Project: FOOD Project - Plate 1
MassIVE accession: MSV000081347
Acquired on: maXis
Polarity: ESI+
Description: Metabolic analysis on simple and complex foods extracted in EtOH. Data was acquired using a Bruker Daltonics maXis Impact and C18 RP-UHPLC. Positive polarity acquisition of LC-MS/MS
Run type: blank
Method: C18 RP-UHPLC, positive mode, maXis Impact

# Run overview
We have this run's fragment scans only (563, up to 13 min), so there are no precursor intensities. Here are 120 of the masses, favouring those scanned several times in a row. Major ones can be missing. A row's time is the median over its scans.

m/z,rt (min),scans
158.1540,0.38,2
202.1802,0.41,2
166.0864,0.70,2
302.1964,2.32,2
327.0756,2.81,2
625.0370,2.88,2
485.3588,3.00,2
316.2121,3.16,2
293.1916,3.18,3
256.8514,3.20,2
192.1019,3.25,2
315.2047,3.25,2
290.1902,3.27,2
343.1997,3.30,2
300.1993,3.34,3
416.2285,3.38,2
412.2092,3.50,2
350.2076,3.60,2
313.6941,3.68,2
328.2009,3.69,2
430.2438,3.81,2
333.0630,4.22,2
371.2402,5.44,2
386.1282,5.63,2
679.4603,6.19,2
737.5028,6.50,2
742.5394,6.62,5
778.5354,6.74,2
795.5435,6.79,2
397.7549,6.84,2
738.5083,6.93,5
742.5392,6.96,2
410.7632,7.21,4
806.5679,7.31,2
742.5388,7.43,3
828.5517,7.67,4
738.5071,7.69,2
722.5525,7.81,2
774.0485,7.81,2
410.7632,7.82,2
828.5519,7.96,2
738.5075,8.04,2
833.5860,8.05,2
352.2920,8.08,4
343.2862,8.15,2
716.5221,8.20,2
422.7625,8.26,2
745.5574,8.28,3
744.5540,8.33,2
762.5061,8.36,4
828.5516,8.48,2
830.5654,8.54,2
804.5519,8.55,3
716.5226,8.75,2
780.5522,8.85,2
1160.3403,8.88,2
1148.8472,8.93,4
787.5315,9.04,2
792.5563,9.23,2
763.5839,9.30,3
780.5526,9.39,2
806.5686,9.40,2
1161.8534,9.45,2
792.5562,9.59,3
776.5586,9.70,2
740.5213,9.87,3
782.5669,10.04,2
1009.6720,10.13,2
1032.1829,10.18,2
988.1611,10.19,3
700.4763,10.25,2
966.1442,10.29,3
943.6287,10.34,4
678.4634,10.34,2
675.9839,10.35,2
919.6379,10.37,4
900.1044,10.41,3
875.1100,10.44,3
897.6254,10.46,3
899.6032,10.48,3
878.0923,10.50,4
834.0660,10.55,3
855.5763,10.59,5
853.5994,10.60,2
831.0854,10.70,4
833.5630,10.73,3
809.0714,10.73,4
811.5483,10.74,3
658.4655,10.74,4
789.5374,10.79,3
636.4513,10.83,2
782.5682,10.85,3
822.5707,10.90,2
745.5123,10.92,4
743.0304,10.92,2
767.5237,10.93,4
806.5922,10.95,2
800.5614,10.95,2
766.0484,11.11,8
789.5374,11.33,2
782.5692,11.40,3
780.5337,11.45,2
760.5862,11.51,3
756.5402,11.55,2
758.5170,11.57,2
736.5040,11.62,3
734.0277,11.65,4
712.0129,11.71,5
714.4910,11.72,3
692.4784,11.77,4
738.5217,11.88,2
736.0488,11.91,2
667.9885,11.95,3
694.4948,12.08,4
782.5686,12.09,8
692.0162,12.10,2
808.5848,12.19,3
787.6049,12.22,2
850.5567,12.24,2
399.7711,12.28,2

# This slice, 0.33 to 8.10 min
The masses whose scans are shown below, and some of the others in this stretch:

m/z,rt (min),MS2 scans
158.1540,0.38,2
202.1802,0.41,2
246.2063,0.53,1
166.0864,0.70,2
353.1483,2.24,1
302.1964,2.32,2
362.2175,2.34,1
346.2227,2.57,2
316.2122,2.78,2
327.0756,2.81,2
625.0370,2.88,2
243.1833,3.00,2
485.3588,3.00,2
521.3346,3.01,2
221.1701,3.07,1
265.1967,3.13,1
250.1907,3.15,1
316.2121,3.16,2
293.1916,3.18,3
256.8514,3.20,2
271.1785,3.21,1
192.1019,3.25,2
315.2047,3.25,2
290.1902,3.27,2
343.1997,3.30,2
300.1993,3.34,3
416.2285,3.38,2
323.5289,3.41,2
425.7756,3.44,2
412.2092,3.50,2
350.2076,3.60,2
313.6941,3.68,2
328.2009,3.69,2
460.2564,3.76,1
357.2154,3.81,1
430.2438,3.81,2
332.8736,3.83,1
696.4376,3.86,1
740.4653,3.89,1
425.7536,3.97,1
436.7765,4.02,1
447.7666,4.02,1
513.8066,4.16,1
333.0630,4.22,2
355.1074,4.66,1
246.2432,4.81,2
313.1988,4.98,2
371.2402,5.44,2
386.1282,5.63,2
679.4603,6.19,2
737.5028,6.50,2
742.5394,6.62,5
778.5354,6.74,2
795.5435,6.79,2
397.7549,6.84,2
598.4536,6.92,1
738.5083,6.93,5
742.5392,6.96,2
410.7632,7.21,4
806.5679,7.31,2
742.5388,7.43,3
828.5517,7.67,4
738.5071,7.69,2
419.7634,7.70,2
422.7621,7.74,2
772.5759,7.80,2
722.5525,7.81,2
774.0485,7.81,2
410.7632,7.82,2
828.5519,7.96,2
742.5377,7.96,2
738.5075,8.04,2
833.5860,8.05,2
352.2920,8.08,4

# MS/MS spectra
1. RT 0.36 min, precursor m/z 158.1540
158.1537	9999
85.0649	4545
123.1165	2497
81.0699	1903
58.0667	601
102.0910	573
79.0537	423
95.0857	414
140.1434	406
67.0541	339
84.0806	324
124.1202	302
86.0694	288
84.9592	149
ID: Tentatively 2,2,6,6-Tetramethyl-4-piperidinol, CC1(C)CC(O)CC(C)(C)N1 (C9H19NO, [M+H]+).
Chance of each structure for C9H19NO [M+H]+: 2,2,6,6-Tetramethyl-4-piperidinol, CC1(C)CC(O)CC(C)(C)N1 0.54 | 6-ethyl-2,2-dimethylpiperidin-4-ol, CCC1CC(O)CC(C)(C)N1 0.06 | 5-amino-1,3,3-trimethylcyclohexan-1-ol, CC1(C)CC(N)CC(C)(O)C1 0.03 | none of these 0.37

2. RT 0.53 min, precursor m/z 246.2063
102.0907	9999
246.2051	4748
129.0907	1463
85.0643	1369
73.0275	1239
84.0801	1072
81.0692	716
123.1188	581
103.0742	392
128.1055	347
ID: Assigned ions: 129.0907 C7H13O2+, 102.0907 C5H12NO+, 85.0643 C5H9O+, 73.0275 C3H5O2+. [M+H]+ of C13H27NO3, probably CC1(C)CC(OCCO)CC(C)(C)N1CCO.
Chance of each structure for C13H27NO3 [M+H]+: CC1(C)CC(OCCO)CC(C)(C)N1CCO 0.72 | 1,3-bis(2-hydroxyethyl)-2,2,6,6-tetramethylpiperidin-4-ol, CC1(C)CC(O)C(CCO)C(C)(C)N1CCO 0.03 | none of these 0.25

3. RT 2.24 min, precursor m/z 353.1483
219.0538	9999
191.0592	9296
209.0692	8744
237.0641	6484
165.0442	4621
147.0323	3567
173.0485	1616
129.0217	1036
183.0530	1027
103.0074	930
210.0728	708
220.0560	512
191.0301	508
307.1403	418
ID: Likely calcium adduct ion: CaC13H29O8+.

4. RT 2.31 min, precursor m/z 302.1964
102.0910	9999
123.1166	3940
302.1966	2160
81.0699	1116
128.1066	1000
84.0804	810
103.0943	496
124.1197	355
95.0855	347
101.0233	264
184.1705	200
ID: [M+H]+ of C15H27NO5; a weak lead is CC1(C)CC(OC(=O)CCC(=O)O)CC(C)(C)N1CCO or something close to it.
Chance of each structure for C15H27NO5 [M+H]+: CC1(C)CC(OC(=O)CCC(=O)O)CC(C)(C)N1CCO 0.38 | CC1(C)CC(O)CC(C)(C)N1CCOC(=O)CCC(=O)O 0.05 | CCON1C(C)(C)CC(OC(=O)CCC(=O)O)CC1(C)C 0.04 | CC(O)N1C(C)(C)CC(OC(=O)CCC(=O)O)CC1(C)C 0.03 | none of these 0.50

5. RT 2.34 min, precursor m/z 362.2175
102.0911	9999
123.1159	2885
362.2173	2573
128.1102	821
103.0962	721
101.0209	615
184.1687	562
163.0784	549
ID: Ranked ion formulas (unconfirmed): C18H36NO2S2+, score 0.28. By mass alone: 123.1159 C9H15+.

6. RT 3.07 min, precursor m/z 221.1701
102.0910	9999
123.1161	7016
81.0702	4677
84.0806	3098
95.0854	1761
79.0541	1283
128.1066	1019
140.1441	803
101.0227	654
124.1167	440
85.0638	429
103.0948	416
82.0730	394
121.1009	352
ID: No annotation.

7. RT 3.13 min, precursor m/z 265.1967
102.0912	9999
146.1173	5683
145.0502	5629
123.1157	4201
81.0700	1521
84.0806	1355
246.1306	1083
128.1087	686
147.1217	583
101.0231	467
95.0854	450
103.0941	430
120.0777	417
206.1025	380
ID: By mass alone: 81.0700 C6H9+.

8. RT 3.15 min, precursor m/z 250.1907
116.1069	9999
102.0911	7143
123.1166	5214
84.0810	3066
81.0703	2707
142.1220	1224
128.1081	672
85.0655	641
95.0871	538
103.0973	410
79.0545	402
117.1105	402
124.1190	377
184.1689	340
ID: Ranked ion formulas (unconfirmed): C14H24N3O+, score 0.70. The first would be C14H23N3O as [M+H]+. By mass alone: 123.1166 C9H15+, 85.0655 C5H9O+, 84.0810 C5H10N+, 81.0703 C6H9+.

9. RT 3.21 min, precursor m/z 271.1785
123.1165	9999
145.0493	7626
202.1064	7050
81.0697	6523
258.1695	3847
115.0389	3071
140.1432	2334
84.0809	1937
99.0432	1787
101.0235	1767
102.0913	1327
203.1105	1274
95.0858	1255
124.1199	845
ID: By mass alone: 140.1432 C9H18N+, 123.1165 C9H15+, 95.0858 C7H11+, 84.0809 C5H10N+, 81.0697 C6H9+.

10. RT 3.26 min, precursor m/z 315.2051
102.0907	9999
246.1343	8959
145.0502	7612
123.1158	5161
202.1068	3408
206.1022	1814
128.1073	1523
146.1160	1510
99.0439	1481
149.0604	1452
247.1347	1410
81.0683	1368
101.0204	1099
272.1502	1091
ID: By mass alone: 128.1073 C7H14NO+, 123.1158 C9H15+.

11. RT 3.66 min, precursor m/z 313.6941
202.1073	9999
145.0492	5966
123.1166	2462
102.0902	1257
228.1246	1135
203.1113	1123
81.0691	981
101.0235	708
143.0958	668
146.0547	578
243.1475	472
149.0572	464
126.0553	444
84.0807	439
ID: By mass alone: 101.0235 C4H5O3+, 81.0691 C6H9+.

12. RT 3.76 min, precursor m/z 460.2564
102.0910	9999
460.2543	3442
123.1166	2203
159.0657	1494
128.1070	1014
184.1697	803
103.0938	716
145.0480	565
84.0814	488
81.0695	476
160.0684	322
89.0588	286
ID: By mass alone: 128.1070 C7H14NO+, 123.1166 C9H15+.

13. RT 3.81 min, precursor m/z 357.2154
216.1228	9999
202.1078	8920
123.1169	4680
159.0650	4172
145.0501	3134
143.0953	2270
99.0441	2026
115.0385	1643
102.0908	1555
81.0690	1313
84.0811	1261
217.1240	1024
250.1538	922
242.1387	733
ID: Likely magnesium adduct ion: MgC17H34N2O2Cl+.

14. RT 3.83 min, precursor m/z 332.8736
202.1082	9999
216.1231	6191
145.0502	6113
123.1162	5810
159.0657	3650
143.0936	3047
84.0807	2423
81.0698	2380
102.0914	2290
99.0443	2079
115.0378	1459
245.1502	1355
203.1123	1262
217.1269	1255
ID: By mass alone: 123.1162 C9H15+, 102.0914 C5H12NO+, 99.0443 C5H7O2+, 84.0807 C5H10N+, 81.0698 C6H9+.

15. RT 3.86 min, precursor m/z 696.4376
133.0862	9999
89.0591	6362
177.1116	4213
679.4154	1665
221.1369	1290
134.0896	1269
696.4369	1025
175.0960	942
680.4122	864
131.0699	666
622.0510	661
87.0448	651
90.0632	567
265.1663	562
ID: Assigned product ions: 133.0862 C6H13O3+, 89.0591 C4H9O2+. [M+NH4]+ of C30H62O16, probably HO-PEG15-OH, OCCOCCOCCOCCOCCOCCOCCOCCOCCOCCOCCOCCOCCOCCOCCO. Likely class: Organooxygen compounds.
Chance of each structure for C30H62O16 [M+NH4]+: HO-PEG15-OH, OCCOCCOCCOCCOCCOCCOCCOCCOCCOCCOCCOCCOCCOCCOCCO 0.75 | none of these 0.25

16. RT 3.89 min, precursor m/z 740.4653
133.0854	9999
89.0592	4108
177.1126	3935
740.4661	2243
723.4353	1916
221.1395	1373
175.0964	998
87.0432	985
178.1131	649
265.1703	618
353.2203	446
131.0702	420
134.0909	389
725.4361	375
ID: Tentatively HO-PEG16-OH, OCCOCCOCCOCCOCCOCCOCCOCCOCCOCCOCCOCCOCCOCCOCCOCCO (C32H66O17, [M+NH4]+).
Chance of each structure for C32H66O17 [M+NH4]+: HO-PEG16-OH, OCCOCCOCCOCCOCCOCCOCCOCCOCCOCCOCCOCCOCCOCCOCCOCCO 0.69 | none of these 0.31

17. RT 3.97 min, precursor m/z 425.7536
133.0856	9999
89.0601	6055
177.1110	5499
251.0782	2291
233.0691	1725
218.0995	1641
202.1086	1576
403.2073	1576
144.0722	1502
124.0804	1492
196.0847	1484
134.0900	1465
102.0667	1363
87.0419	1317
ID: By mass alone: 89.0601 C4H9O2+.

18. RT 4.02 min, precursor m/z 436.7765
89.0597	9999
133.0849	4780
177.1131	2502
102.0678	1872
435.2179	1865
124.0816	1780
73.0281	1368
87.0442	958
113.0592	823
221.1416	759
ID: By mass alone: 89.0597 C4H9O2+, 87.0442 C4H7O2+, 73.0281 C3H5O2+.

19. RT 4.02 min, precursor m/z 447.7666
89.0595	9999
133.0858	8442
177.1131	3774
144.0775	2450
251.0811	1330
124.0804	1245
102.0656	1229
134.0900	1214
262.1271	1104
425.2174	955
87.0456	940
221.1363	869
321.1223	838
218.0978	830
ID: By mass alone: 102.0656 C3H8N3O+, 89.0595 C4H9O2+.

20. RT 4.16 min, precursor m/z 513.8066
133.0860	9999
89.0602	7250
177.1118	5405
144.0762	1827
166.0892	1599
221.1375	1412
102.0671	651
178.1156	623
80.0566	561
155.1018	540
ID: By mass alone: 144.0762 C5H10N3O2+, 133.0860 C6H13O3+, 89.0602 C4H9O2+.

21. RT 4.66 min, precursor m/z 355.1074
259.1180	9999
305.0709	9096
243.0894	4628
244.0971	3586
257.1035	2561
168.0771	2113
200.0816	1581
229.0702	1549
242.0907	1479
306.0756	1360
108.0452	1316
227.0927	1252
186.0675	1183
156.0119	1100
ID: By mass alone: 108.0452 C6H6NO+.

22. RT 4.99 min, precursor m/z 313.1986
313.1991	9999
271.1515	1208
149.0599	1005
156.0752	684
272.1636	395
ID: Best ion formula, uncertain: C15H30NaO5+.

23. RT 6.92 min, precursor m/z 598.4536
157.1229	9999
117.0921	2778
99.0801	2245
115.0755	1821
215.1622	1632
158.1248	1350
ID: Ion C30H64NO10+, likely [M+NH4]+ of C30H60O10; structure open.
Chance of each structure for C30H60O10 [M+NH4]+: CCC(C)(C)C(=O)OCC(C)OCC(C)OCC(C)OCC(C)OCC(C)OCC(C)OCC(C)OCC(C)O 0.19 | C=CCOCC(C)OCC(C)OCC(C)OCC(C)OCC(C)OCC(C)OCC(C)OCC(C)OCC(C)O (in silico) 0.08 | C=CCOC(C)COC(C)COC(C)COC(C)COC(C)COC(C)COC(C)COC(C)COC(C)CO (in silico) 0.03 | none of these 0.70

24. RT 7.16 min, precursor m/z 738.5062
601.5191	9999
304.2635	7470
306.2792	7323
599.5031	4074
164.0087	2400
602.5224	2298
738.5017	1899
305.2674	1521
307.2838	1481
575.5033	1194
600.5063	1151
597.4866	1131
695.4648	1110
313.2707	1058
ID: Best ion formula, uncertain: C39H74NNaO8P+. Likely class: Glycerophospholipids.

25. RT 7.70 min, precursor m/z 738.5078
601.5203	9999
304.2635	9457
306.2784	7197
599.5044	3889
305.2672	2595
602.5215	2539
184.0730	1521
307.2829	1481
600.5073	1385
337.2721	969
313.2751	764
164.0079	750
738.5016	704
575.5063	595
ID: Fragments: 313.2751 C19H37O3+, 306.2784 C20H36NO+, 304.2635 C20H34NO+, 164.0079 C2H8NNaO4P+. Likely the lipid PE 34:2 (C39H74NO8P, [M+Na]+).

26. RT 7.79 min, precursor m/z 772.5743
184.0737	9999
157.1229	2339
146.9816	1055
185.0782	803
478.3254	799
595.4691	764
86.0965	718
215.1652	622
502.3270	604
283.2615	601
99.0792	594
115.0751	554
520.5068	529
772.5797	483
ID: By mass alone: 157.1229 C9H17O2+, 86.0965 C5H12N+.

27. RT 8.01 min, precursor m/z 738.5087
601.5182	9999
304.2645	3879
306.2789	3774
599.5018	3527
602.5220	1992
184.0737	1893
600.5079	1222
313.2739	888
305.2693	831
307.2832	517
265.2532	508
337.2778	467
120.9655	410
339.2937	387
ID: Ion C39H74NNaO8P+, likely [M+Na]+ of C39H74NO8P; structure open. Likely class: Glycerophospholipids.

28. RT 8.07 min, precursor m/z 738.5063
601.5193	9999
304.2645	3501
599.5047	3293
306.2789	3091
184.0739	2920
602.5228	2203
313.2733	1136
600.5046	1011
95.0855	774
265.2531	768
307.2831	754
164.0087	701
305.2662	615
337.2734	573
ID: Fragment formulas: 313.2733 C19H37O3+, 306.2789 C20H36NO+, 304.2645 C20H34NO+, 95.0855 C7H11+. Ion C39H74NNaO8P+, likely [M+Na]+ of C39H74NO8P; structure open. Likely class: Glycerophospholipids.

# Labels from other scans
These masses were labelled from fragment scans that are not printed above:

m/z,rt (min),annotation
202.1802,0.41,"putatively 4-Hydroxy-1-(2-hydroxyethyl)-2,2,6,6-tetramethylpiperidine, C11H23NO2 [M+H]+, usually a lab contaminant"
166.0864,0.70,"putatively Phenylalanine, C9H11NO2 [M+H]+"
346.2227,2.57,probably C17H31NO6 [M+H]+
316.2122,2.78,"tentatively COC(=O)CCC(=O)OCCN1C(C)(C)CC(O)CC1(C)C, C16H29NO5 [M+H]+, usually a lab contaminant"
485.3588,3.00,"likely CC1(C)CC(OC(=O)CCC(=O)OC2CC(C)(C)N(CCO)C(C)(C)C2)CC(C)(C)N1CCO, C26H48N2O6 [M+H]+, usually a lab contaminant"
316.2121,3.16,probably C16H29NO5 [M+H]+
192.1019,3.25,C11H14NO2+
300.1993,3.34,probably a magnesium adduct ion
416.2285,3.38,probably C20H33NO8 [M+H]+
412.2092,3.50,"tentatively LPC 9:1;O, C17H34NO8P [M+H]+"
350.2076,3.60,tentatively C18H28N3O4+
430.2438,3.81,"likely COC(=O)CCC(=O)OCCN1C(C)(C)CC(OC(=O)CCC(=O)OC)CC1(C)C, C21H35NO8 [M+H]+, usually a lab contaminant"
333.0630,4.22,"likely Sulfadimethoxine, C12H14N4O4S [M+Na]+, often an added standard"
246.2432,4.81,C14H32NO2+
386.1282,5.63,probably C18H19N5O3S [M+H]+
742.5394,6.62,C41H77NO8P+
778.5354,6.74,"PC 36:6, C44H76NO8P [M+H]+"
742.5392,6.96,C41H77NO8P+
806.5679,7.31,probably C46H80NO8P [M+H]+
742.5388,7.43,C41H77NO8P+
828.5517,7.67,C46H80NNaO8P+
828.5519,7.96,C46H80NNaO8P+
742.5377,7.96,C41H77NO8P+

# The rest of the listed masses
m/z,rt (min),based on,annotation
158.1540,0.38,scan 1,"tentatively 2,2,6,6-Tetramethyl-4-piperidinol, C9H19NO [M+H]+, usually a lab contaminant"
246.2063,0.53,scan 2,"likely CC1(C)CC(OCCO)CC(C)(C)N1CCO, C13H27NO3 [M+H]+, usually a lab contaminant"
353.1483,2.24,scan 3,probably a calcium adduct ion
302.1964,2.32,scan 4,"tentatively CC1(C)CC(OC(=O)CCC(=O)O)CC(C)(C)N1CCO or an isomer, C15H27NO5 [M+H]+, usually a lab contaminant"
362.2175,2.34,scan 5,unassigned
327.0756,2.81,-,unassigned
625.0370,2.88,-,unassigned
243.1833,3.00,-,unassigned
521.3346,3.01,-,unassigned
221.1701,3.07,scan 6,unassigned
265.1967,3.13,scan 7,unassigned
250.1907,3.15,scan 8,unassigned
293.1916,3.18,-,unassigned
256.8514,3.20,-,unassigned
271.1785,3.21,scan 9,unassigned
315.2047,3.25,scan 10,unassigned
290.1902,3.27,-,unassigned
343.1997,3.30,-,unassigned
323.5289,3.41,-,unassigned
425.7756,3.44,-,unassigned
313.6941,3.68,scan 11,unassigned
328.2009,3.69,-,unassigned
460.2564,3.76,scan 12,unassigned
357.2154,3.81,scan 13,probably a magnesium adduct ion
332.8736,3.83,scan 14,unassigned
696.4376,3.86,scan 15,"likely HO-PEG15-OH, C30H62O16 [M+NH4]+, usually a lab contaminant"
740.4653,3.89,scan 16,"tentatively HO-PEG16-OH, C32H66O17 [M+NH4]+, usually a lab contaminant"
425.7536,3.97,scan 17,unassigned
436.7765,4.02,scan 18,unassigned
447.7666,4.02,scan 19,unassigned
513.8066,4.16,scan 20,unassigned
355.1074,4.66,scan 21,unassigned
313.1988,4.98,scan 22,tentatively C15H30NaO5+
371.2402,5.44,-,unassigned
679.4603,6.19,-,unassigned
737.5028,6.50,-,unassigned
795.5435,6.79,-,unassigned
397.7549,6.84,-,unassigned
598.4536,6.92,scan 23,probably C30H60O10 [M+NH4]+
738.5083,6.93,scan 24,tentatively C39H74NNaO8P+
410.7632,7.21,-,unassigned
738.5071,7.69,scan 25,"likely PE 34:2, C39H74NO8P [M+Na]+"
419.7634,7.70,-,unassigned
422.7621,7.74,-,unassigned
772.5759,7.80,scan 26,unassigned
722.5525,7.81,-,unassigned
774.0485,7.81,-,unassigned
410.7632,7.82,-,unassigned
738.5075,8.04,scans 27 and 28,probably C39H74NO8P [M+Na]+
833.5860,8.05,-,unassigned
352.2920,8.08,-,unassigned